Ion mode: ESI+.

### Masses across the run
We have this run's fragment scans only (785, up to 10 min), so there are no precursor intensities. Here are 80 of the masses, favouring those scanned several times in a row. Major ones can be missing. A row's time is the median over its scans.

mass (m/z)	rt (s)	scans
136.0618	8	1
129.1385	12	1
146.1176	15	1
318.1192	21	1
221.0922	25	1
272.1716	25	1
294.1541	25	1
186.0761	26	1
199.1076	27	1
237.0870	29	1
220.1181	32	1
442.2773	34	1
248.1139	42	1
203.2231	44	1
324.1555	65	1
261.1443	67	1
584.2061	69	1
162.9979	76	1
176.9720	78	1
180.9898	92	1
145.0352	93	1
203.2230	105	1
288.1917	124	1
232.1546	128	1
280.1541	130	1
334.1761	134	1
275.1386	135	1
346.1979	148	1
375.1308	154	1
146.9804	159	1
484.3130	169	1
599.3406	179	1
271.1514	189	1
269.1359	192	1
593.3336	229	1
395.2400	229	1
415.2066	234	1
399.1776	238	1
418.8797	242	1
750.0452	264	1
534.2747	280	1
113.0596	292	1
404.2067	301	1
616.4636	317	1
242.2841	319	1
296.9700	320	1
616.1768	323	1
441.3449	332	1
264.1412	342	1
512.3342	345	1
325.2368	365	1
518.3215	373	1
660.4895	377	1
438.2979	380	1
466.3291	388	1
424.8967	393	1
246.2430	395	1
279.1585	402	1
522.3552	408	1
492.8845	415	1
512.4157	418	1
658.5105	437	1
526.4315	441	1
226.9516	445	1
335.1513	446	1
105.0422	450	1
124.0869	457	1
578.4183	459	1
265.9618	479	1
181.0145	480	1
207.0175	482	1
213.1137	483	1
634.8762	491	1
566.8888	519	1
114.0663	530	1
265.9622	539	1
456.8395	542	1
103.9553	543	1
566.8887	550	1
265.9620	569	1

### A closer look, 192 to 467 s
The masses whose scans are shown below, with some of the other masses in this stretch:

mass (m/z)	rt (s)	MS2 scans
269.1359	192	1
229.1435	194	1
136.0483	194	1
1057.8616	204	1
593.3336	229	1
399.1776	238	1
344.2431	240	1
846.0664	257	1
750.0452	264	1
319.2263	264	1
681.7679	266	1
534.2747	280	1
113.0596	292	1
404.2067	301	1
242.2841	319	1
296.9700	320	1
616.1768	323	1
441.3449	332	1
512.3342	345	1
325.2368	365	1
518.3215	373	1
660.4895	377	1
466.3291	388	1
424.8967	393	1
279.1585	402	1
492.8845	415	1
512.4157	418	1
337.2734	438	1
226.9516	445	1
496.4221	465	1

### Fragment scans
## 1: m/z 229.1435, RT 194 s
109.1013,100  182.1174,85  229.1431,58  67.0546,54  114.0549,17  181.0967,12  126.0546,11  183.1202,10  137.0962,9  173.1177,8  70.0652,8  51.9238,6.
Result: Tentative composition C12H21O4+.
Annotated peaks:
m/z 229.1431 C12H21O4+ (precursor)
m/z 173.1177 C9H17O3+
m/z 137.0962 C9H13O+
m/z 109.1013 C8H13+
m/z 67.0546 C5H7+
Chance of each structure for C12H20O4 [M+H]+:
COC(=O)C1CCC(C)(C(=O)OC)C1(C)C 0.14
none of these 0.86

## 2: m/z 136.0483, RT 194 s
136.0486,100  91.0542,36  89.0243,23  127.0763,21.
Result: Composition C4H7N3NaO+; not identified further. Another ion of the same compound would help confirm this.

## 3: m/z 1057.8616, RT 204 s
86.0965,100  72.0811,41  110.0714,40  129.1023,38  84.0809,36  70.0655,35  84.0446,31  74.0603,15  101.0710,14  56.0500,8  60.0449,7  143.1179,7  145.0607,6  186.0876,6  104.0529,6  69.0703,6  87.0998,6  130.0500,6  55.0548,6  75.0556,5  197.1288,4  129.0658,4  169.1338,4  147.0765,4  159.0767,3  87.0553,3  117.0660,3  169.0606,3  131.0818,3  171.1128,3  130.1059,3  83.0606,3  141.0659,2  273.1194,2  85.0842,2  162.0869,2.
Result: By mass alone: 145.0607 C5H9N2O3+, 143.1179 C7H15N2O+, 130.0500 C5H8NO3+, 129.1023 C6H13N2O+, 110.0714 C5H8N3+, 101.0710 C4H9N2O+, 86.0965 C5H12N+, 84.0809 C5H10N+, 84.0446 C4H6NO+, 74.0603 C3H8NO+, 72.0811 C4H10N+, 70.0655 C4H8N+, 69.0703 C5H9+, 60.0449 C2H6NO+, 56.0500 C3H6N+, 55.0548 C4H7+. Possible markers: 110.0714 (histidine immonium), 86.0965 (leucine or isoleucine immonium), 84.0809 (lysine or pipecolate immonium).

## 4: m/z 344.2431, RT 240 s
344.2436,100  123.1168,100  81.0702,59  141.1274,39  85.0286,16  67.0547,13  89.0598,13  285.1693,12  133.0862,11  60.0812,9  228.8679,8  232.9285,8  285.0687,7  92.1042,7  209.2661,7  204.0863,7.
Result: Composition C18H34NO5+; not identified further.
Annotated peaks:
m/z 344.2436 C18H34NO5+ (precursor)
m/z 285.1693 C15H25O5+
m/z 204.0863 C8H14NO5+
m/z 141.1274 C9H17O+
m/z 123.1168 C9H15+
m/z 85.0286 C4H5O2+
m/z 81.0702 C6H9+
m/z 67.0547 C5H7+
m/z 60.0812 C3H10N+

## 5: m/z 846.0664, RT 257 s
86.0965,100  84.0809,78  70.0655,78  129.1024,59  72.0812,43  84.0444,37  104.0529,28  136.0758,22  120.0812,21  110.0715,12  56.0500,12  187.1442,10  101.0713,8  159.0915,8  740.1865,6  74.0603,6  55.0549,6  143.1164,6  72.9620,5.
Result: By mass alone: 159.0915 C10H11N2+, 136.0758 C8H10NO+, 129.1024 C6H13N2O+, 120.0812 C8H10N+, 110.0715 C5H8N3+, 101.0713 C4H9N2O+, 86.0965 C5H12N+, 84.0809 C5H10N+, 84.0444 C4H6NO+, 74.0603 C3H8NO+, 72.0812 C4H10N+, 70.0655 C4H8N+, 56.0500 C3H6N+. Possible markers: 136.0758 (tyrosine immonium), 120.0812 (phenylalanine immonium), 86.0965 (leucine or isoleucine immonium).

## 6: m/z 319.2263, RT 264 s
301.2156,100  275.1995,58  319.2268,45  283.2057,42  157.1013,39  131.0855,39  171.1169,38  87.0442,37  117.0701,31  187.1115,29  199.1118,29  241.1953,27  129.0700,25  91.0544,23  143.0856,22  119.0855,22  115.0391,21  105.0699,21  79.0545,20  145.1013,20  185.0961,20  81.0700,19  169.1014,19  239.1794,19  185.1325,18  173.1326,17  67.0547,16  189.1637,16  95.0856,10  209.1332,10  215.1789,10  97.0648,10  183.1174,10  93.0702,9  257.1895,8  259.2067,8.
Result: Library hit: PGB1; C20H32O4; [M+H-H2O]+; CCCCCC(O)C=CC1=C(CCCCCCC(=O)O)C(=O)CC1.
Annotated peaks:
m/z 319.2268 C20H31O3+ (precursor)
m/z 301.2156 C20H29O2+
m/z 283.2057 C20H27O+
m/z 241.1953 C18H25+
m/z 187.1115 C13H15O+
m/z 185.1325 C14H17+
m/z 171.1169 C13H15+
m/z 169.1014 C13H13+
m/z 157.1013 C12H13+
m/z 145.1013 C11H13+
m/z 143.0856 C11H11+
m/z 131.0855 C10H11+
m/z 129.0700 C10H9+
m/z 119.0855 C9H11+
m/z 117.0701 C9H9+
m/z 115.0391 C5H7O3+
m/z 105.0699 C8H9+
m/z 97.0648 C6H9O+
m/z 95.0856 C7H11+
m/z 93.0702 C7H9+
m/z 91.0544 C7H7+
m/z 87.0442 C4H7O2+ (*CCCC(=O)O)
m/z 81.0700 C6H9+
m/z 79.0545 C6H7+
m/z 67.0547 C5H7+

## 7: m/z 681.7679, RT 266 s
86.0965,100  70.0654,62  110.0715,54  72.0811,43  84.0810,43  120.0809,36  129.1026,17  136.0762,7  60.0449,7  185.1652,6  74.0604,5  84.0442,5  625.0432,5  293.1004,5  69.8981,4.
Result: By mass alone: 136.0762 C8H10NO+, 129.1026 C6H13N2O+, 120.0809 C8H10N+, 110.0715 C5H8N3+, 86.0965 C5H12N+, 84.0810 C5H10N+, 84.0442 C4H6NO+, 74.0604 C3H8NO+, 72.0811 C4H10N+, 70.0654 C4H8N+, 60.0449 C2H6NO+. Possible markers: 120.0809 (phenylalanine immonium), 110.0715 (histidine immonium), 86.0965 (leucine or isoleucine immonium).

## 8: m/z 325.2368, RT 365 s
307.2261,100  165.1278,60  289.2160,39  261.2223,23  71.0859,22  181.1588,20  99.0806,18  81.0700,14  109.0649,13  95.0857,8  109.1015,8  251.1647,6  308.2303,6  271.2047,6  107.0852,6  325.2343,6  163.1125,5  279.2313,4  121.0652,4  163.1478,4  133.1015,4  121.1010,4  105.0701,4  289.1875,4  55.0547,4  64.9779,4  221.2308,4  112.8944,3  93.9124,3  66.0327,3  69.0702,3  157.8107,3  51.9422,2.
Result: C19H33O4+; most likely C19H32O4 as [M+H]+. No structure assigned.
Annotated peaks:
m/z 325.2343 C19H33O4+ (precursor)
m/z 307.2261 C19H31O3+
m/z 289.2160 C19H29O2+
m/z 279.2313 C18H31O2+
m/z 261.2223 C18H29O+
m/z 251.1647 C15H23O3+
m/z 181.1588 C12H21O+
m/z 165.1278 C11H17O+
m/z 163.1478 C12H19+
m/z 163.1125 C11H15O+
m/z 133.1015 C10H13+
m/z 121.0652 C8H9O+
m/z 109.1015 C8H13+
m/z 109.0649 C7H9O+
m/z 107.0852 C8H11+
m/z 99.0806 C6H11O+
m/z 95.0857 C7H11+
m/z 81.0700 C6H9+
m/z 71.0859 C5H11+

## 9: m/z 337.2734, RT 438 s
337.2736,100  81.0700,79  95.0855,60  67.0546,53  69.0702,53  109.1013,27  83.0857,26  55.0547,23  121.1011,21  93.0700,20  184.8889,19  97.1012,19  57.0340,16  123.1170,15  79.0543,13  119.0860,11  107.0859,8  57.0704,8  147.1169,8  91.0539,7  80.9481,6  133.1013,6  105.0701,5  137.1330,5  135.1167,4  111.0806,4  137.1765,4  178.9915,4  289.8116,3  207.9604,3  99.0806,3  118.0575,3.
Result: Composition C21H37O3+; not identified further.
Annotated peaks:
m/z 337.2736 C21H37O3+ (precursor)
m/z 147.1169 C11H15+
m/z 137.1330 C10H17+
m/z 135.1167 C10H15+
m/z 133.1013 C10H13+
m/z 123.1170 C9H15+
m/z 121.1011 C9H13+
m/z 119.0860 C9H11+
m/z 111.0806 C7H11O+
m/z 109.1013 C8H13+
m/z 107.0859 C8H11+
m/z 105.0701 C8H9+
m/z 97.1012 C7H13+
m/z 95.0855 C7H11+
m/z 93.0700 C7H9+
m/z 91.0539 C7H7+
m/z 83.0857 C6H11+
m/z 81.0700 C6H9+
m/z 79.0543 C6H7+
m/z 69.0702 C5H9+
m/z 67.0546 C5H7+
m/z 57.0704 C4H9+
m/z 57.0340 C3H5O+
m/z 55.0547 C4H7+

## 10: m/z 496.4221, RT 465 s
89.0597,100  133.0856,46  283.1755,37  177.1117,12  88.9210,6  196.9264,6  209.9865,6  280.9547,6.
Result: C26H58NO7+; most likely C26H54O7 as [M+NH4]+. No structure assigned.
Annotated peaks:
m/z 283.1755 C12H27O7+

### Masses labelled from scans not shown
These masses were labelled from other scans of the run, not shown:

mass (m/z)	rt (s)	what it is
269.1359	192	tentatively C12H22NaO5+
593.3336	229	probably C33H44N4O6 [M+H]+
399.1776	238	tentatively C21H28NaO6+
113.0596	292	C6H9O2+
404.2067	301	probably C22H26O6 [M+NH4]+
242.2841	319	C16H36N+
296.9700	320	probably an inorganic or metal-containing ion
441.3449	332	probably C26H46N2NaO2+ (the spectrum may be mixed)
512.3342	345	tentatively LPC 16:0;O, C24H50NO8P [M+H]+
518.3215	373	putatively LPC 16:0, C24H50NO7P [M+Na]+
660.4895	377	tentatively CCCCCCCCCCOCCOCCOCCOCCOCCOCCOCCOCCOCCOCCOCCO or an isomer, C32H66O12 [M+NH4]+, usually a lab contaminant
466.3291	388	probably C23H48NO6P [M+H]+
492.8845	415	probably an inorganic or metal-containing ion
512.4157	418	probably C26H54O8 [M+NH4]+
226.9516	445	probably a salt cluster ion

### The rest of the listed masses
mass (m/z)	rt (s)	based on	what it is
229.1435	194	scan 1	tentatively C12H21O4+
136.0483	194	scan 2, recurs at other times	probably C4H7N3NaO+ (perhaps background, or a peak's tail)
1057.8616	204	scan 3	unlabelled
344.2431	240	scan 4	C18H34NO5+
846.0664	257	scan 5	unlabelled
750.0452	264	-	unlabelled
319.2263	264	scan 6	putatively PGB1, C20H32O4 [M+H-H2O]+
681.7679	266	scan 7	unlabelled
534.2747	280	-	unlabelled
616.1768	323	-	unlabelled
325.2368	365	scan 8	probably C19H32O4 [M+H]+
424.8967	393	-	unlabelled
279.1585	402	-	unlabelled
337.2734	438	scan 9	C21H37O3+
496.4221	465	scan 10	probably C26H54O7 [M+NH4]+